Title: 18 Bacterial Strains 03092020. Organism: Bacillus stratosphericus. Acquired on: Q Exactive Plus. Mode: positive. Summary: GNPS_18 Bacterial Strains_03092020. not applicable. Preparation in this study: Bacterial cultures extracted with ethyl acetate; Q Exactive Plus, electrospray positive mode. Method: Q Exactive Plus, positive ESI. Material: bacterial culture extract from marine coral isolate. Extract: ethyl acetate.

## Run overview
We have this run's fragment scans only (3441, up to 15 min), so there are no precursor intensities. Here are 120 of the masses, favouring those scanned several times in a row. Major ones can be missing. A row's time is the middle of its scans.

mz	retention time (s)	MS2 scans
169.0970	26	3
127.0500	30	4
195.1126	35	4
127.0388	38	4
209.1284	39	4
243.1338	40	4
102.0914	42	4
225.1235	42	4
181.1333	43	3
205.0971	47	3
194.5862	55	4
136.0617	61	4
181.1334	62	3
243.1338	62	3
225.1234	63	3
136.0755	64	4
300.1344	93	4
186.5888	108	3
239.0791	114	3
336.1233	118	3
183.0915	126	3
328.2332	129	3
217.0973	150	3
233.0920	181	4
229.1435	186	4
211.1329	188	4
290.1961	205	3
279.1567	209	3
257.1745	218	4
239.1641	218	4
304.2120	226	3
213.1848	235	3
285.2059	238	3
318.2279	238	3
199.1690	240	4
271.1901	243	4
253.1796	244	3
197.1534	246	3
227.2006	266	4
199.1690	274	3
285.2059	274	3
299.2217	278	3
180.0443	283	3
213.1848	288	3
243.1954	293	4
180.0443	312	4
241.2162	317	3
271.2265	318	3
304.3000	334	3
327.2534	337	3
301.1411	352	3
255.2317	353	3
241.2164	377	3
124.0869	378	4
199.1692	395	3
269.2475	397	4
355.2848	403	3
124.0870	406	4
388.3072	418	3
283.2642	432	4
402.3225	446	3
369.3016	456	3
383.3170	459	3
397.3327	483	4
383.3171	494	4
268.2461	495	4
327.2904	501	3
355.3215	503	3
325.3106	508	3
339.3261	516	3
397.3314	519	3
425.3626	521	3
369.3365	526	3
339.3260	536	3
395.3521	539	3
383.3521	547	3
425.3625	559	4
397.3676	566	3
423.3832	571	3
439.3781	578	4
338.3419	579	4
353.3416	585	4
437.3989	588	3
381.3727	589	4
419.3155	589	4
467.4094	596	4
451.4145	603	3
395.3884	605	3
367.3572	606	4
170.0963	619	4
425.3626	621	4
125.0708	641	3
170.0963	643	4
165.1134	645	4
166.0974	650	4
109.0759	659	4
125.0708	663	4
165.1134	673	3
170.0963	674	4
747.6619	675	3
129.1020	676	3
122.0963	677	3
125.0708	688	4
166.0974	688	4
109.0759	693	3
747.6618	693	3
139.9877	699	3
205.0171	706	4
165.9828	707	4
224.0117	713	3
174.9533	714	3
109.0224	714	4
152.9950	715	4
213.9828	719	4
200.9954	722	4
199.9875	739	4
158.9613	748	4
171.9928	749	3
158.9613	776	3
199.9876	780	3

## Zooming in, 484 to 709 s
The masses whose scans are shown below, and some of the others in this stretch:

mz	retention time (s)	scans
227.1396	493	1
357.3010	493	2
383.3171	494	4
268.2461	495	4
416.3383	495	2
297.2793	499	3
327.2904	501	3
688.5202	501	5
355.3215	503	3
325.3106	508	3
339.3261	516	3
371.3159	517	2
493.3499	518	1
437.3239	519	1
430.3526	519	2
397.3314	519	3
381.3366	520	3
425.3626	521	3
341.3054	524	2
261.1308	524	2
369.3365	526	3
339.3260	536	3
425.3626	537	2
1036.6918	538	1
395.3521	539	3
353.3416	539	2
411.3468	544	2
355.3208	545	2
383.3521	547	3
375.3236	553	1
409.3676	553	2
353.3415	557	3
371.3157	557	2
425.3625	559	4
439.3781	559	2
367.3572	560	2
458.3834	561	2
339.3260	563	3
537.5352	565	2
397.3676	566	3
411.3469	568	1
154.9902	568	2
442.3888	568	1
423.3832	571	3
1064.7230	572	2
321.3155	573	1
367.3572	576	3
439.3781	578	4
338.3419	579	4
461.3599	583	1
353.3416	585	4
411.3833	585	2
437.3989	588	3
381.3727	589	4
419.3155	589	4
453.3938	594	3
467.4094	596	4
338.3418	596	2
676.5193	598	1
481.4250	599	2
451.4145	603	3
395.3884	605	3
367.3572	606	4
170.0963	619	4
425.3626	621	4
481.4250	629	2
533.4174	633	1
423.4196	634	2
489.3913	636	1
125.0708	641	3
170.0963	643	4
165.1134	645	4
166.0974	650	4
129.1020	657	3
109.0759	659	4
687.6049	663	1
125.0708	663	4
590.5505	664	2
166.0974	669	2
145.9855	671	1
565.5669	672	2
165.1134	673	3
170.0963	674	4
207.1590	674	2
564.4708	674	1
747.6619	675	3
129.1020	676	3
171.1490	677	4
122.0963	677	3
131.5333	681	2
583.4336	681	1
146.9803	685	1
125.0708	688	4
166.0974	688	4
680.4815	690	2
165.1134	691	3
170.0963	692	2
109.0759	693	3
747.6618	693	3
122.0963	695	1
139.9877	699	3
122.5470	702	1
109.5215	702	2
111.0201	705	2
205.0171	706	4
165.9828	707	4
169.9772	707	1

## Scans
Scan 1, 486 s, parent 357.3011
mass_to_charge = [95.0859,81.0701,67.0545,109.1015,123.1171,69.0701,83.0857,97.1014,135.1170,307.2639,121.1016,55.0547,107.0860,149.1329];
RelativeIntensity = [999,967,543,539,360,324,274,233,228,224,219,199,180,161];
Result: Likely formula C21H40O4 ([M+H]+, ion C21H41O4+).
Peaks: 55.0547 C4H7+; 67.0545 C5H7+; 69.0701 C5H9+; 81.0701 C6H9+; 83.0857 C6H11+; 95.0859 C7H11+; 97.1014 C7H13+; 107.0860 C8H11+; 109.1015 C8H13+; 121.1016 C9H13+; 123.1171 C9H15+; 135.1170 C10H15+; 149.1329 C11H17+; 307.2639 C20H35O2+

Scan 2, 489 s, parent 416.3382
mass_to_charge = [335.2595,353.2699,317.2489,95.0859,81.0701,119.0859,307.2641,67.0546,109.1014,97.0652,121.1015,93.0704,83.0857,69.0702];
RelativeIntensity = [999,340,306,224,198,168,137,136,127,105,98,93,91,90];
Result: Likely formula C23H42O5 ([M+NH4]+, ion C23H46NO5+).
Peaks: 67.0546 C5H7+; 69.0702 C5H9+; 81.0701 C6H9+; 83.0857 C6H11+; 93.0704 C7H9+; 95.0859 C7H11+; 97.0652 C6H9O+; 109.1014 C8H13+; 119.0859 C9H11+; 121.1015 C9H13+; 307.2641 C20H35O2+; 317.2489 C21H33O2+; 335.2595 C21H35O3+; 353.2699 C21H37O4+

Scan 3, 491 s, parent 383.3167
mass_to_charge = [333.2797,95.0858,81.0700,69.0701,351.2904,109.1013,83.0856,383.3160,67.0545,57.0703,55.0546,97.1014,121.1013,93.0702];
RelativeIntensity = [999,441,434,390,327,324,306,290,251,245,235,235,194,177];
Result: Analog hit: FA 18:1;O methyl ester | [M+H-H2O]+ | delta +88.0524 | +C4H8O2. Ion formula C23H43O4+. The link is tentative.
Peaks: 55.0546 C4H7+; 57.0703 C4H9+; 67.0545 C5H7+; 69.0701 C5H9+; 81.0700 C6H9+; 83.0856 C6H11+; 93.0702 C7H9+; 95.0858 C7H11+; 97.1014 C7H13+; 109.1013 C8H13+; 121.1013 C9H13+; 333.2797 C22H37O2+; 351.2904 C22H39O3+ (CH4O lost); 383.3160 C23H43O4+ precursor

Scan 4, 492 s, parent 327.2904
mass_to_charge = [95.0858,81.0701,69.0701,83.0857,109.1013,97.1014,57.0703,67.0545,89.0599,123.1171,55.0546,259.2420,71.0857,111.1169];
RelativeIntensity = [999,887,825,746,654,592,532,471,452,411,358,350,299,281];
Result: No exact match. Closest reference: MG 18:1 ([M+H-H2O]+ 339.2894), shifted by -12.0000 (-C). Ion formula C20H39O3+. The link is tentative.
Peaks: 55.0546 C4H7+; 57.0703 C4H9+; 67.0545 C5H7+; 69.0701 C5H9+; 71.0857 C5H11+; 81.0701 C6H9+; 83.0857 C6H11+; 95.0858 C7H11+; 97.1014 C7H13+; 109.1013 C8H13+; 111.1169 C8H15+; 123.1171 C9H15+

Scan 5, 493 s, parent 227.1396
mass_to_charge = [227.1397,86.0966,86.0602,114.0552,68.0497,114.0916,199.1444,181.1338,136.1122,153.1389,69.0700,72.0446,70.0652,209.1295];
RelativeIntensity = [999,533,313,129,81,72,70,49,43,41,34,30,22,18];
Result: C11H18N2O3, seen as [M+H]+. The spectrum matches cyclo(L-Leu-L-4-Hyp), CC(C)CC1NC(=O)C2CC(O)CN2C1=O (MSI level 2). Regioisomers cannot be ruled out by MS2.
Peaks: 68.0497 C4H6N+; 86.0602 C4H8NO+; 86.0966 C5H12N+; 114.0552 C5H8NO2+; 114.0916 C6H12NO+; 136.1122 C9H14N+ (C2H5NO3 lost); 153.1389 C9H17N2+ (C2H2O3 lost); 181.1338 C10H17N2O+ (CH2O2 lost); 199.1444 C10H19N2O2+ (CO lost); 227.1397 C11H19N2O3+ precursor

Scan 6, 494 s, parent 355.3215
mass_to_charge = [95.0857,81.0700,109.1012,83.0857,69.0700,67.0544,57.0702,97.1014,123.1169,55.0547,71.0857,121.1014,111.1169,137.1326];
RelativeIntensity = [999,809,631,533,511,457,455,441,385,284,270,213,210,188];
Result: Ion formula C22H43O3+; adduct and structure open.
Peaks: 55.0547 C4H7+; 57.0702 C4H9+; 67.0544 C5H7+; 69.0700 C5H9+; 71.0857 C5H11+; 81.0700 C6H9+; 83.0857 C6H11+; 95.0857 C7H11+; 97.1014 C7H13+; 109.1012 C8H13+; 111.1169 C8H15+; 121.1014 C9H13+; 123.1169 C9H15+; 137.1326 C10H17+

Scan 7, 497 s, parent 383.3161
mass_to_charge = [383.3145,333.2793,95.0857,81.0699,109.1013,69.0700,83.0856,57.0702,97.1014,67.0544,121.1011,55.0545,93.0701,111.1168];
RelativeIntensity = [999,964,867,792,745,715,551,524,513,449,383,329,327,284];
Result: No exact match. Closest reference: FA 18:1;O methyl ester ([M+H-H2O]+ 295.2632), shifted by +88.0524 (+C4H8O2). Ion formula C23H43O4+. The link is tentative.
Peaks: 55.0545 C4H7+; 57.0702 C4H9+; 67.0544 C5H7+; 69.0700 C5H9+; 81.0699 C6H9+; 83.0856 C6H11+; 93.0701 C7H9+; 95.0857 C7H11+; 97.1014 C7H13+; 109.1013 C8H13+; 111.1168 C8H15+; 121.1011 C9H13+; 333.2793 C22H37O2+; 383.3145 C23H43O4+ precursor

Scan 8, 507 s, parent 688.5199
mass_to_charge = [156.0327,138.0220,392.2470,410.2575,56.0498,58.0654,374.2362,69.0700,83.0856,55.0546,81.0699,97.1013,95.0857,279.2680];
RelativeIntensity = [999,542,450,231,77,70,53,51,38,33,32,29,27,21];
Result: Small ions: 69.0700 C5H9+, 58.0654 C3H8N+, 56.0498 C3H6N+.

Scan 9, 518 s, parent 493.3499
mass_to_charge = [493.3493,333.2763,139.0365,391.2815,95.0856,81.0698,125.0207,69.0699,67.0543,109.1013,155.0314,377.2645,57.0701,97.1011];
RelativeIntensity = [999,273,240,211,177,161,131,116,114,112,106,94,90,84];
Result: Likely formula C27H50O6 ([M+Na]+, ion C27H50NaO6+).
Peaks: 57.0701 C4H9+; 67.0543 C5H7+; 69.0699 C5H9+; 81.0698 C6H9+; 95.0856 C7H11+; 97.1011 C7H13+; 109.1013 C8H13+; 125.0207 C4H6NaO3+; 139.0365 C5H8NaO3+; 155.0314 C5H8NaO4+; 333.2763 C20H38NaO2+; 391.2815 C22H40NaO4+; 493.3493 C27H50NaO6+ precursor

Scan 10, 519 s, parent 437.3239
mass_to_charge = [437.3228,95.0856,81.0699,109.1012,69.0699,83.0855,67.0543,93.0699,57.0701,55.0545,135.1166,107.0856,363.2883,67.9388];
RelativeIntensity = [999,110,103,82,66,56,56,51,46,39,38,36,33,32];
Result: Best ion formula, uncertain: C24H46NaO5+. Another ion of the same compound would help confirm this.
Peaks: 55.0545 C4H7+; 57.0701 C4H9+; 67.0543 C5H7+; 69.0699 C5H9+; 81.0699 C6H9+; 83.0855 C6H11+; 93.0699 C7H9+; 95.0856 C7H11+; 107.0856 C8H11+; 109.1012 C8H13+; 135.1166 C10H15+; 437.3228 C24H46NaO5+ precursor

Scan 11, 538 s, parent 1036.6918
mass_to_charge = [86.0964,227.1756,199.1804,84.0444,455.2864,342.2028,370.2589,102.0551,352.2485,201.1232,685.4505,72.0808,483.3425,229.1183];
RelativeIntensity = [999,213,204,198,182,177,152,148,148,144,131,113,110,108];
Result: Likely formula C53H93N7O13 ([M+H]+, ion C53H94N7O13+).
Peaks: 72.0808 C4H10N+; 84.0444 C4H6NO+; 86.0964 C5H12N+; 102.0551 C4H8NO2+; 199.1804 C11H23N2O+; 201.1232 C9H17N2O3+; 227.1756 C12H23N2O2+; 229.1183 C10H17N2O4+

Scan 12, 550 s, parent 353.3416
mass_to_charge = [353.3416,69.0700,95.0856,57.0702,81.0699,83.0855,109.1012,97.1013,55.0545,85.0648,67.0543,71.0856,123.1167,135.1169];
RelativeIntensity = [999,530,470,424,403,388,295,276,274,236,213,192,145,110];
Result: Likely the lipid FA 23:1 (C23H44O2, [M+H]+).
Peaks: 55.0545 C4H7+; 57.0702 C4H9+; 67.0543 C5H7+; 69.0700 C5H9+; 71.0856 C5H11+; 81.0699 C6H9+; 83.0855 C6H11+; 85.0648 C5H9O+; 95.0856 C7H11+; 97.1013 C7H13+; 109.1012 C8H13+; 123.1167 C9H15+; 135.1169 C10H15+; 353.3416 C23H45O2+ precursor

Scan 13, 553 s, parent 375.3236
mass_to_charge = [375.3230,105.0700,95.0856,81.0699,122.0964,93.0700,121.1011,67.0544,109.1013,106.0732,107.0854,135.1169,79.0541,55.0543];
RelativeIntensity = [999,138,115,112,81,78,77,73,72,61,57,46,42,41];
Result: Comes out with scan 12, and together they fit one molecule, C23H44O2, as [M+H]+ there and [M+Na]+ here. Without that clue: Small ions: 135.1169 C10H15+, 122.0964 C8H12N+, 121.1011 C9H13+, 109.1013 C8H13+, 107.0854 C8H11+, 105.0700 C8H9+, 95.0856 C7H11+, 93.0700 C7H9+, 81.0699 C6H9+, 79.0541 C6H7+, 67.0544 C5H7+, 55.0543 C4H7+. Tentative formulas, best first: C23H44NaO2+, score 0.10.

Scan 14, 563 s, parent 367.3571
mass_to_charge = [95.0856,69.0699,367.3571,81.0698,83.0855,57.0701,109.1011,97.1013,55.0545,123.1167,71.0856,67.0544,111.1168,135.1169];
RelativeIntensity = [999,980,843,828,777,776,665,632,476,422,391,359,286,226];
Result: Ion formula C24H47O2+; adduct and structure open.
Peaks: 55.0545 C4H7+; 57.0701 C4H9+; 67.0544 C5H7+; 69.0699 C5H9+; 71.0856 C5H11+; 81.0698 C6H9+; 83.0855 C6H11+; 95.0856 C7H11+; 97.1013 C7H13+; 109.1011 C8H13+; 111.1168 C8H15+; 123.1167 C9H15+; 135.1169 C10H15+; 367.3571 C24H47O2+ precursor

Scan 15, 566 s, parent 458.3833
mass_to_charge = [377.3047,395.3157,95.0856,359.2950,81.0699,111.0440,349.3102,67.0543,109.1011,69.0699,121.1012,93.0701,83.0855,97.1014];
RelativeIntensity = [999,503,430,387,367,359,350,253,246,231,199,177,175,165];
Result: Level 4: C26H52NO5+.
Peaks: 67.0543 C5H7+; 69.0699 C5H9+; 81.0699 C6H9+; 83.0855 C6H11+; 93.0701 C7H9+; 95.0856 C7H11+; 97.1014 C7H13+; 109.1011 C8H13+; 111.0440 C6H7O2+; 121.1012 C9H13+; 349.3102 C23H41O2+; 359.2950 C24H39O2+; 377.3047 C24H41O3+; 395.3157 C24H43O4+

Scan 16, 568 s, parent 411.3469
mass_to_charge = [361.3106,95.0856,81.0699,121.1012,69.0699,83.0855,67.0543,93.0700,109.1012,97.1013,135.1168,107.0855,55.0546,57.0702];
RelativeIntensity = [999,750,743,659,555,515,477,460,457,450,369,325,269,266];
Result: Level 3: related to MG 24:1, with -C2H6 (-30.0470 Da). That gives C25H46O4 ([M+H]+). The scaffold is a hypothesis.
Peaks: 55.0546 C4H7+; 57.0702 C4H9+; 67.0543 C5H7+; 69.0699 C5H9+; 81.0699 C6H9+; 83.0855 C6H11+; 93.0700 C7H9+; 95.0856 C7H11+; 97.1013 C7H13+; 107.0855 C8H11+; 109.1012 C8H13+; 121.1012 C9H13+; 135.1168 C10H15+

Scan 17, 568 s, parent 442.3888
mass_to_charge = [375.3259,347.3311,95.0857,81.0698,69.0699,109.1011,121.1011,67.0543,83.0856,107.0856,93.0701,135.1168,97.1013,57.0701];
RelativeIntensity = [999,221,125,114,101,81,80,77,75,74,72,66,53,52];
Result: Ion formula C26H52NO4+; adduct and structure open.
Peaks: 57.0701 C4H9+; 67.0543 C5H7+; 69.0699 C5H9+; 81.0698 C6H9+; 83.0856 C6H11+; 93.0701 C7H9+; 95.0857 C7H11+; 97.1013 C7H13+; 107.0856 C8H11+; 109.1011 C8H13+; 121.1011 C9H13+; 135.1168 C10H15+; 347.3311 C24H43O+; 375.3259 C25H43O2+

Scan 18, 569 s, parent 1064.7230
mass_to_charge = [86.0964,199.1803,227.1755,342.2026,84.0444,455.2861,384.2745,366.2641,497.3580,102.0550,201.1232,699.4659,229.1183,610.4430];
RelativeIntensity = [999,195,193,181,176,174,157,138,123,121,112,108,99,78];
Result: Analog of Surfactin D (CC(C)CCCCCCCCCCC1CC(=O)NC(CCC(=O)O)C(=O)NC(CC(C)C)C(=O)NC(CC(C)C)C(=O)NC(C(C)C)C(=O)NC(CC(=O)O)C(=O)NC(CC(C)C)C(=O)NC(CC(C)C)C(=O)O1); mass difference +14.0157, +CH2. Formula C55H97N7O13, [M+H]+. Most simply one more CH2 (methylated form or homolog), position undetermined. The scaffold is a hypothesis.
Peaks: 84.0444 C4H6NO+; 86.0964 C5H12N+; 102.0550 C4H8NO2+; 199.1803 C11H23N2O+; 201.1232 C9H17N2O3+; 227.1755 C12H23N2O2+; 229.1183 C10H17N2O4+

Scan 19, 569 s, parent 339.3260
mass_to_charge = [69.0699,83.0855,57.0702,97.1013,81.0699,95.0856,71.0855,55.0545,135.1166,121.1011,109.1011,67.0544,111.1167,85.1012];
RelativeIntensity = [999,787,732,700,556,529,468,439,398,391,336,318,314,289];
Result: Likely formula C22H44O3 ([M+H-H2O]+, ion C22H43O2+).
Peaks: 55.0545 C4H7+; 57.0702 C4H9+; 67.0544 C5H7+; 69.0699 C5H9+; 71.0855 C5H11+; 81.0699 C6H9+; 83.0855 C6H11+; 85.1012 C6H13+; 95.0856 C7H11+; 97.1013 C7H13+; 109.1011 C8H13+; 111.1167 C8H15+; 121.1011 C9H13+; 135.1166 C10H15+

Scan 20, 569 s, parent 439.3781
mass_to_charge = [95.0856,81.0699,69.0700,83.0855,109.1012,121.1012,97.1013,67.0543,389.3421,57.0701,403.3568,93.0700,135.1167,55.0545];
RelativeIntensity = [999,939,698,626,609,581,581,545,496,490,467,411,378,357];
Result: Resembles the [M+H]+ spectrum of MG 24:1 (m/z 441.3938); the precursor differs by -H2. Formula C27H50O4, [M+H]+. Reads as two fewer hydrogens (one more ring or double bond). The link is tentative.
Peaks: 55.0545 C4H7+; 57.0701 C4H9+; 67.0543 C5H7+; 69.0700 C5H9+; 81.0699 C6H9+; 83.0855 C6H11+; 93.0700 C7H9+; 95.0856 C7H11+; 97.1013 C7H13+; 109.1012 C8H13+; 121.1012 C9H13+; 135.1167 C10H15+

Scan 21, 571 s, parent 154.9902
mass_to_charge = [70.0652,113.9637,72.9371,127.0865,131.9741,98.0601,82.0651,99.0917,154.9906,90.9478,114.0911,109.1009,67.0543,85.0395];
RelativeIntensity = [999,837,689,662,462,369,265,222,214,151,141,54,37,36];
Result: Probably not a sample metabolite as such: iron adduct ion, FeC4H7N2O+.

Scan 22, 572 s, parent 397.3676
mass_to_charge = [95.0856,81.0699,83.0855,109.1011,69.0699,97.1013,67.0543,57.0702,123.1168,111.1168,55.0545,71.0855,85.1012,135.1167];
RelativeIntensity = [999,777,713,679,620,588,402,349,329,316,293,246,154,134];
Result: Ion formula C25H49O3+; adduct and structure open.
Peaks: 55.0545 C4H7+; 57.0702 C4H9+; 67.0543 C5H7+; 69.0699 C5H9+; 71.0855 C5H11+; 81.0699 C6H9+; 83.0855 C6H11+; 85.1012 C6H13+; 95.0856 C7H11+; 97.1013 C7H13+; 109.1011 C8H13+; 111.1168 C8H15+; 123.1168 C9H15+; 135.1167 C10H15+

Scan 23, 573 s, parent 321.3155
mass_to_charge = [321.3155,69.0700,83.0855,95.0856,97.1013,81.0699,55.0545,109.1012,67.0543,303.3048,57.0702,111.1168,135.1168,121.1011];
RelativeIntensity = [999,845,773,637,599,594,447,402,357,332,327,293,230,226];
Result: Ion formula C22H41O+; adduct and structure open. Class: Fatty Acyls.
Peaks: 55.0545 C4H7+; 57.0702 C4H9+; 67.0543 C5H7+; 69.0700 C5H9+; 81.0699 C6H9+; 83.0855 C6H11+; 95.0856 C7H11+; 97.1013 C7H13+; 109.1012 C8H13+; 111.1168 C8H15+; 121.1011 C9H13+; 135.1168 C10H15+; 303.3048 C22H39+ (H2O lost); 321.3155 C22H41O+ precursor

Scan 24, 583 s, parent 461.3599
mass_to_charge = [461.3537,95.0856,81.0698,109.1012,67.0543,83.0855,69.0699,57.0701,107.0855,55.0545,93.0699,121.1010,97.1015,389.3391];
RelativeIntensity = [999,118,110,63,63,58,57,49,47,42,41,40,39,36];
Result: This mass peaks at the same time as that of scan 20, and together they fit one molecule, C27H50O4, as [M+H]+ there and [M+Na]+ here. Going by this scan only: Small ions: 121.1010 C9H13+, 109.1012 C8H13+, 107.0855 C8H11+, 97.1015 C7H13+, 95.0856 C7H11+, 93.0699 C7H9+, 83.0855 C6H11+, 81.0698 C6H9+, 69.0699 C5H9+, 67.0543 C5H7+, 57.0701 C4H9+, 55.0545 C4H7+. Tentative formulas, best first: C24H49N2O6+, score 0.18; C27H50NaO4+, score 0.09.

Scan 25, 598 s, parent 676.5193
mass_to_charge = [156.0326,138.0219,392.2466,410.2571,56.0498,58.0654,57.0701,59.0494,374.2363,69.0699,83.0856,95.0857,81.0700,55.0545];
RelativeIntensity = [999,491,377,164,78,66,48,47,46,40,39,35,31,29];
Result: Small ions: 58.0654 C3H8N+, 56.0498 C3H6N+. Tentative formulas, best first: C37H74NO7S+, score 0.08.

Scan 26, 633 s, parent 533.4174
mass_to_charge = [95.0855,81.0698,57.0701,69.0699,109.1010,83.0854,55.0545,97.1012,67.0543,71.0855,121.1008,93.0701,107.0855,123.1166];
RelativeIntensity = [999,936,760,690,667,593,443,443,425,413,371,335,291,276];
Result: Small ions: 123.1166 C9H15+, 121.1008 C9H13+, 109.1010 C8H13+, 107.0855 C8H11+, 97.1012 C7H13+, 95.0855 C7H11+, 93.0701 C7H9+, 83.0854 C6H11+, 81.0698 C6H9+, 71.0855 C5H11+, 69.0699 C5H9+, 67.0543 C5H7+, 57.0701 C4H9+, 55.0545 C4H7+. Tentative formulas, best first: C28H57N2O7+, score 0.18.

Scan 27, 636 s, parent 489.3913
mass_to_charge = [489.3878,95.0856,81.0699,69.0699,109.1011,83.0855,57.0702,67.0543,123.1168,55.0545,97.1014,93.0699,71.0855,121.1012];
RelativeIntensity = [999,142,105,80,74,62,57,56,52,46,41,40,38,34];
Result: Small ions: 123.1168 C9H15+, 121.1012 C9H13+, 109.1011 C8H13+, 97.1014 C7H13+, 95.0856 C7H11+, 93.0699 C7H9+, 83.0855 C6H11+, 81.0699 C6H9+, 71.0855 C5H11+, 69.0699 C5H9+, 67.0543 C5H7+, 57.0702 C4H9+, 55.0545 C4H7+. Tentative formulas, best first: C26H53N2O6+, score 0.17.

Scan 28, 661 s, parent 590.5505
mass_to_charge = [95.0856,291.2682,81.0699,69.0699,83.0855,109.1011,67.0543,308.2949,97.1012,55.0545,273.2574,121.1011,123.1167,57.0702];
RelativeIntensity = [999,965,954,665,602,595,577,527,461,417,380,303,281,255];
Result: Best ion formula, uncertain: C38H72NO3+.
Peaks: 55.0545 C4H7+; 57.0702 C4H9+; 67.0543 C5H7+; 69.0699 C5H9+; 81.0699 C6H9+; 83.0855 C6H11+; 95.0856 C7H11+; 97.1012 C7H13+; 109.1011 C8H13+; 121.1011 C9H13+; 123.1167 C9H15+; 273.2574 C20H33+; 291.2682 C20H35O+; 308.2949 C20H38NO+

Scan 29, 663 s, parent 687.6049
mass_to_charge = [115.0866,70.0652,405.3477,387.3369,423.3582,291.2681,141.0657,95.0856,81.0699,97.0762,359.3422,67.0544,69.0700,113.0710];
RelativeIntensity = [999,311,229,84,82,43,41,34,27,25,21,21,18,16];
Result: Best ion formula, uncertain: C43H79N2O4+.
Peaks: 70.0652 C4H8N+; 115.0866 C5H11N2O+; 141.0657 C6H9N2O2+; 291.2681 C20H35O+; 387.3369 C25H43N2O+; 405.3477 C25H45N2O2+; 423.3582 C25H47N2O3+

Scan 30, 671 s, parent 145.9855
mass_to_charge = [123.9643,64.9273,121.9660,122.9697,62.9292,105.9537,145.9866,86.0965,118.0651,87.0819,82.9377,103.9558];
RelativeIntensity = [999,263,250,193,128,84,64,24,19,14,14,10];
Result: Reads as inorganic or metal-containing ion.

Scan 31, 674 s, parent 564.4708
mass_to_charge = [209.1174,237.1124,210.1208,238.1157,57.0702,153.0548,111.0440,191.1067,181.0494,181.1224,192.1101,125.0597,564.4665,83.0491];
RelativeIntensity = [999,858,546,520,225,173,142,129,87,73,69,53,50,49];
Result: Small ions: 153.0548 C8H9O3+, 125.0597 C7H9O2+, 111.0440 C6H7O2+, 57.0702 C4H9+.

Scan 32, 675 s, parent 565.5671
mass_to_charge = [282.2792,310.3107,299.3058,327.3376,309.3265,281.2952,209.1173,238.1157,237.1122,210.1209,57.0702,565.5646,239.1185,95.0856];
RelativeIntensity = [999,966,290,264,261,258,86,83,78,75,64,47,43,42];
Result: [M+H]+ of C36H72N2O2; probably N-[2-(hexadecanoylamino)ethyl]octadecanamide, CCCCCCCCCCCCCCCCCC(=O)NCCNC(=O)CCCCCCCCCCCCCCC or a near isomer.
Peaks: 57.0702 C4H9+; 95.0856 C7H11+; 281.2952 C18H37N2+; 282.2792 C18H36NO+; 299.3058 C18H39N2O+; 309.3265 C20H41N2+; 310.3107 C20H40NO+; 327.3376 C20H43N2O+; 565.5646 C36H73N2O2+ precursor

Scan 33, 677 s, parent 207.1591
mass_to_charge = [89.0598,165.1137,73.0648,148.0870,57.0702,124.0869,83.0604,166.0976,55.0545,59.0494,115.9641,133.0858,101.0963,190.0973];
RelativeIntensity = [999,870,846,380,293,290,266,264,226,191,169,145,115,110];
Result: [M+H]+ of C10H22O4, probably Triethylene glycol monobutyl ether, CCCCOCCOCCOCCO.
Chance of each structure for C10H22O4 [M+H]+: Triethylene glycol monobutyl ether, CCCCOCCOCCOCCO, p=71%; something else, p=29%
Peaks: 55.0545 C4H7+; 57.0702 C4H9+; 59.0494 C3H7O+; 73.0648 C4H9O+; 89.0598 C4H9O2+; 101.0963 C6H13O+; 133.0858 C6H13O3+ (C4H10O lost)

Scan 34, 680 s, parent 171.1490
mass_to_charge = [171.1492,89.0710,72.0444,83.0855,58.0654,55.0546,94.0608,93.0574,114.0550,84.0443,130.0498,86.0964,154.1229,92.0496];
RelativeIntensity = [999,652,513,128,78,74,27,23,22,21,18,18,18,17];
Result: Likely formula C9H18N2O ([M+H]+, ion C9H19N2O+).
Chance of each structure for C9H18N2O [M+H]+: 3-Cyclohexyl-1,1-dimethylurea, CN(C)C(=O)NC1CCCCC1, p=27%; something else, p=73%
Peaks: 55.0546 C4H7+; 58.0654 C3H8N+; 72.0444 C3H6NO+ (C6H13N lost); 83.0855 C6H11+ (C3H8N2O lost); 89.0710 C3H9N2O+ (C6H10 lost); 171.1492 C9H19N2O+ precursor

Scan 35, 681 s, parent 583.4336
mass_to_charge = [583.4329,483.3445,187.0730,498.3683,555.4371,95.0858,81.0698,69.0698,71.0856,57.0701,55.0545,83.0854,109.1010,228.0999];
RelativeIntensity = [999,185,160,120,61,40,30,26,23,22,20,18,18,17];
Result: Neutral losses: CO to 555.4371. Small ions: 109.1010 C8H13+, 95.0858 C7H11+, 83.0854 C6H11+, 81.0698 C6H9+, 71.0856 C5H11+, 69.0698 C5H9+, 57.0701 C4H9+, 55.0545 C4H7+. Tentative formulas, best first: C35H60NaO5+, score 0.09.

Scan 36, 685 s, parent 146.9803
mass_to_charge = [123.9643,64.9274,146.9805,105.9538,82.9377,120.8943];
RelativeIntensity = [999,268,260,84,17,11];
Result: Probably not a sample metabolite as such: magnesium adduct ion, MgC2H4N2O2Cl+.

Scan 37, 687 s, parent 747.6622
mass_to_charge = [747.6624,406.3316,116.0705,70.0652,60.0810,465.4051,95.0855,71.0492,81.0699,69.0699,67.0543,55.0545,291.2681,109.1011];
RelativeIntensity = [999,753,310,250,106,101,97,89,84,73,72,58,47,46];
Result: Small ions: 116.0705 C5H10NO2+, 109.1011 C8H13+, 95.0855 C7H11+, 81.0699 C6H9+, 71.0492 C4H7O+, 70.0652 C4H8N+, 69.0699 C5H9+, 67.0543 C5H7+, 60.0810 C3H10N+, 55.0545 C4H7+. Tentative formulas, best first: C46H87N2O5+, score 0.28.

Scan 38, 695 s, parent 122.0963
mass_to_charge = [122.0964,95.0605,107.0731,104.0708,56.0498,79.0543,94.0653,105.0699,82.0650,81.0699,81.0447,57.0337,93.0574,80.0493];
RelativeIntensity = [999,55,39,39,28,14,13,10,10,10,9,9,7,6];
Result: Likely formula C8H11N ([M+H]+, ion C8H12N+).
Chance of each structure for C8H11N [M+H]+: 2,4,6-Trimethylpyridine, Cc1cc(C)nc(C)c1, p=19%; 5-Ethyl-2-methylpyridine, CCc1ccc(C)nc1, p=4%; something else, p=77%
Peaks: 56.0498 C3H6N+ (C5H6 lost); 79.0543 C6H7+ (C2H5N lost); 80.0493 C5H6N+ (C3H6 lost); 81.0699 C6H9+ (C2H3N lost); 82.0650 C5H8N+ (C3H4 lost); 93.0574 C6H7N+•; 94.0653 C6H8N+ (C2H4 lost); 105.0699 C8H9+ (NH3 lost); 107.0731 C7H9N+•; 122.0964 C8H12N+ precursor

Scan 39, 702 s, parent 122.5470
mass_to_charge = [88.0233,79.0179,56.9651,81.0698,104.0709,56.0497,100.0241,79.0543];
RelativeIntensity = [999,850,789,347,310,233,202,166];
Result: Unknown.

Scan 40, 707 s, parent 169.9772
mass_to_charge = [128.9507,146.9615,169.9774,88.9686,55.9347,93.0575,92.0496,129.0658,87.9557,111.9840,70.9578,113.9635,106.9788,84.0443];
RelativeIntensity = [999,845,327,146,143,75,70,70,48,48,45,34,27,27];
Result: Reads as inorganic or metal-containing ion.

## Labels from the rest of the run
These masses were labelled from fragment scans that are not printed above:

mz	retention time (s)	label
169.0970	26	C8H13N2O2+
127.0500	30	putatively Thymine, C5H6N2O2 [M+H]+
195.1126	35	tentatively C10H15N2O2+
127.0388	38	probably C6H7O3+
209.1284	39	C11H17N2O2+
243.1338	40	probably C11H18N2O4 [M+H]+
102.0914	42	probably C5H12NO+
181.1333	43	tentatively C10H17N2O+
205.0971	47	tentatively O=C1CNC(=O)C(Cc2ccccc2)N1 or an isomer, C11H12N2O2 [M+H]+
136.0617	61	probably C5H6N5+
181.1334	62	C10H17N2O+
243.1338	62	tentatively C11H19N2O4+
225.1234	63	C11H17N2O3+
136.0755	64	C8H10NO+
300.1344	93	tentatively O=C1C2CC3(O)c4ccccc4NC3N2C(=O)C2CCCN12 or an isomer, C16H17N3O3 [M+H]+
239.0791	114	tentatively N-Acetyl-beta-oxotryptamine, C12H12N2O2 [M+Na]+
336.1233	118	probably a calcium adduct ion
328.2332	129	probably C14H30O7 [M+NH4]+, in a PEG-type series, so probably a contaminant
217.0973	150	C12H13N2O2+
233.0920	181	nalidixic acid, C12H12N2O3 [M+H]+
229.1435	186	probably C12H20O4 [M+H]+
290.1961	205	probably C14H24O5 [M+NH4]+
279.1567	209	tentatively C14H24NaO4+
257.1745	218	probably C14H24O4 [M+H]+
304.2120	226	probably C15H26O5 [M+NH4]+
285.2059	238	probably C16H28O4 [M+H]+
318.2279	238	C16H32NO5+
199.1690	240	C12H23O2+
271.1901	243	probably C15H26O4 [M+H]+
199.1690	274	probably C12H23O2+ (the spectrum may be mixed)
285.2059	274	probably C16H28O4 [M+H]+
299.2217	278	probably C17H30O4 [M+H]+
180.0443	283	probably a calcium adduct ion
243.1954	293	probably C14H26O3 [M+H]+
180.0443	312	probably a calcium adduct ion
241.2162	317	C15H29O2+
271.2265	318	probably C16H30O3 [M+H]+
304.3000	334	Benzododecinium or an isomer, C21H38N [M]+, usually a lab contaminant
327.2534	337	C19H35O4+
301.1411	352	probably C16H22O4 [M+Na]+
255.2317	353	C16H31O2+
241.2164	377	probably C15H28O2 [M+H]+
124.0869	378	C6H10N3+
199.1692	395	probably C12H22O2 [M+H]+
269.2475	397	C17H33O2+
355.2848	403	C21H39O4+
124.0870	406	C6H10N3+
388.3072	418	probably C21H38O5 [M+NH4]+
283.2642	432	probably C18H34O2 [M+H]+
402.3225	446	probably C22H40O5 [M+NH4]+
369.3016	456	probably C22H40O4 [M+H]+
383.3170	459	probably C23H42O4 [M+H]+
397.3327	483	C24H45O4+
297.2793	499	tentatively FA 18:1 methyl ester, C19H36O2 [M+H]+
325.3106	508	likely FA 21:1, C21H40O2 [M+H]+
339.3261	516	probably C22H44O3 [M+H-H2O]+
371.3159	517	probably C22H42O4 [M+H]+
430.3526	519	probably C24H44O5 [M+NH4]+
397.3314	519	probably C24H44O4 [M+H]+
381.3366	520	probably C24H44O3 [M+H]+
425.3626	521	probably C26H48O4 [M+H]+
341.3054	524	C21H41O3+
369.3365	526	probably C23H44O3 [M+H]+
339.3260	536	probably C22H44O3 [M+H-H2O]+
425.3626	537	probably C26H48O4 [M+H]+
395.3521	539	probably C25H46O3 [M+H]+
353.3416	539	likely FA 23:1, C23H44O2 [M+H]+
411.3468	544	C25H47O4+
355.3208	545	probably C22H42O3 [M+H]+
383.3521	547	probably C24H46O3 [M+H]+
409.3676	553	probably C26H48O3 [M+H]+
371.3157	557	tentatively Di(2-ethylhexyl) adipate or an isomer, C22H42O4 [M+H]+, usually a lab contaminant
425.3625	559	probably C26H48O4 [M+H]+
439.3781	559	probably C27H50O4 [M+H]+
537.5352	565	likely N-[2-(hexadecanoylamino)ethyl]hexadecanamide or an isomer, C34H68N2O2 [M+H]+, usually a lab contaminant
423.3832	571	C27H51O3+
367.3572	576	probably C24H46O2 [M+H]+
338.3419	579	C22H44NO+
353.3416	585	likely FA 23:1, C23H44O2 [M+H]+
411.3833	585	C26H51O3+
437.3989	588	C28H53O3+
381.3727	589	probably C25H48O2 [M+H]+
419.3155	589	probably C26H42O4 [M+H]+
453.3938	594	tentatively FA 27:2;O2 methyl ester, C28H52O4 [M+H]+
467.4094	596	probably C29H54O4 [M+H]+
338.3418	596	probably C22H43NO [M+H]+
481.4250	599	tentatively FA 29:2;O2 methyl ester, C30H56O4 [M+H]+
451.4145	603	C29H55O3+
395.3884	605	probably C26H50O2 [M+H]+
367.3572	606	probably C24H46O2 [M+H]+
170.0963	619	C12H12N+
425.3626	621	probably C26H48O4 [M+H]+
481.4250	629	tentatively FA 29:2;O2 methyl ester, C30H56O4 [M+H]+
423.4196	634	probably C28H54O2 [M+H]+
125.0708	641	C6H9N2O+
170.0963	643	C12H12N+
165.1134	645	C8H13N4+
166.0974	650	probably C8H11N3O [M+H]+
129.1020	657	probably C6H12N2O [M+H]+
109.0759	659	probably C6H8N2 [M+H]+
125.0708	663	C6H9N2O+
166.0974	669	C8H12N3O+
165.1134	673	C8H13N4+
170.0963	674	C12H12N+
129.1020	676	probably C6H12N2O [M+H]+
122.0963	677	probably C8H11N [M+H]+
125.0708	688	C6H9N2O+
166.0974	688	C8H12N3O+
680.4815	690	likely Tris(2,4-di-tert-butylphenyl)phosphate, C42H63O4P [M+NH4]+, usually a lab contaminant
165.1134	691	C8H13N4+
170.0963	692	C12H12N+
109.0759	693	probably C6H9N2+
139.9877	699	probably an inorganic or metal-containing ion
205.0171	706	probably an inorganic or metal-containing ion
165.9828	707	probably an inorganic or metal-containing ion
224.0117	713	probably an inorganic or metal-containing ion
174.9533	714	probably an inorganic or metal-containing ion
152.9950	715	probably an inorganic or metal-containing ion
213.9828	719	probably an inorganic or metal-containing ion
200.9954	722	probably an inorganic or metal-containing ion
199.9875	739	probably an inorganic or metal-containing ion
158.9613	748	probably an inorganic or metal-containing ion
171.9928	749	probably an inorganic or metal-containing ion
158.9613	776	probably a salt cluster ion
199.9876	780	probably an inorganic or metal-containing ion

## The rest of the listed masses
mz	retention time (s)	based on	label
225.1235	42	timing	probably [M+H-H2O]+ of the molecule that gives 243.1338 (C11H18N2O4)
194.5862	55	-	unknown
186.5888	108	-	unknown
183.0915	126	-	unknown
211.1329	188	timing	probably [M+H-H2O]+ of the molecule that gives 229.1435 (C12H20O4)
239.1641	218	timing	probably [M+H-H2O]+ of the molecule that gives 257.1745 (C14H24O4)
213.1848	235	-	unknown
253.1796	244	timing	probably [M+H-H2O]+ of the molecule that gives 271.1901 (C15H26O4)
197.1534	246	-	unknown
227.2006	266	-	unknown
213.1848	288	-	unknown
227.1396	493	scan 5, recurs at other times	putatively cyclo(L-Leu-L-4-Hyp) or an isomer, C11H18N2O3 [M+H]+ (perhaps background, or a peak's tail)
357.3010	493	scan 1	probably C21H40O4 [M+H]+
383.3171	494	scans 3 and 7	C23H43O4+
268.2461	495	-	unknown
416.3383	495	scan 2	probably C23H42O5 [M+NH4]+
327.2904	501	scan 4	C20H39O3+
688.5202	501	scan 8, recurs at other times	unknown (perhaps background, or a peak's tail)
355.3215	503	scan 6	C22H43O3+
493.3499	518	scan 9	probably C27H50O6 [M+Na]+
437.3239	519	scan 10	tentatively C24H46NaO5+
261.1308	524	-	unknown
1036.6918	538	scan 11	probably C53H93N7O13 [M+H]+
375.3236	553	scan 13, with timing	probably [M+Na]+ of the molecule that gives 353.3415 (likely FA 23:1)
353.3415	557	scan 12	likely FA 23:1, C23H44O2 [M+H]+
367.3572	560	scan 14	C24H47O2+
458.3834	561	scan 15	C26H52NO5+
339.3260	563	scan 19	probably C22H44O3 [M+H-H2O]+
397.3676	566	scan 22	C25H49O3+
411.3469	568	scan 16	probably C25H46O4 [M+H]+
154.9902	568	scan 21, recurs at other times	probably an iron adduct ion (perhaps background, or a peak's tail)
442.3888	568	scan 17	C26H52NO4+
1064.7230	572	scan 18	probably C55H97N7O13 [M+H]+
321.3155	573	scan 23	C22H41O+
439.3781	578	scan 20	probably C27H50O4 [M+H]+
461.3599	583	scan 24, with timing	probably [M+Na]+ of the molecule that gives 439.3781 (C27H50O4)
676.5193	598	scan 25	unknown
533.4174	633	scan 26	unknown
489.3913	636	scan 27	unknown
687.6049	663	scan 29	tentatively C43H79N2O4+
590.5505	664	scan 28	tentatively C38H72NO3+
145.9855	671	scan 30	probably an inorganic or metal-containing ion
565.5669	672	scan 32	likely N-[2-(hexadecanoylamino)ethyl]octadecanamide or an isomer, C36H72N2O2 [M+H]+, usually a lab contaminant
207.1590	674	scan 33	likely Triethylene glycol monobutyl ether, C10H22O4 [M+H]+, usually a lab contaminant
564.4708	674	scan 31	unknown
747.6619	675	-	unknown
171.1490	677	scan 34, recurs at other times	probably C9H18N2O [M+H]+ (perhaps background, or a peak's tail)
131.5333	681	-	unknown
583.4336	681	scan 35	unknown
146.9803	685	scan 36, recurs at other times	probably a magnesium adduct ion (perhaps background, or a peak's tail)
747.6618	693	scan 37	unknown
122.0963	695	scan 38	probably C8H11N [M+H]+
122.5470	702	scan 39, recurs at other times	unknown (perhaps background, or a peak's tail)
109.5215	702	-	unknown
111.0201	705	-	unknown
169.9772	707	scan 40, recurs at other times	probably an inorganic or metal-containing ion (perhaps background, or a peak's tail)
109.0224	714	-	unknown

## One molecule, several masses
- At 40 s, 2 masses probably come from one molecule, C11H18N2O4: 243.1338 [M+H]+ and 225.1235 [M+H-H2O]+.
- At 186 s, 2 masses probably come from one molecule, C12H20O4: 229.1435 [M+H]+ and 211.1329 [M+H-H2O]+.
- At 218 s, 2 masses probably come from one molecule, C14H24O4: 257.1745 [M+H]+ and 239.1641 [M+H-H2O]+.
- At 243 s, 2 masses probably come from one molecule, C15H26O4: 271.1901 [M+H]+ and 253.1796 [M+H-H2O]+.
- At 557 s, 2 masses probably come from one molecule, likely FA 23:1 (C23H44O2): 353.3415 [M+H]+ and 375.3236 [M+Na]+.
- At 578 s, 2 masses probably come from one molecule, C27H50O4: 439.3781 [M+H]+ and 461.3599 [M+Na]+.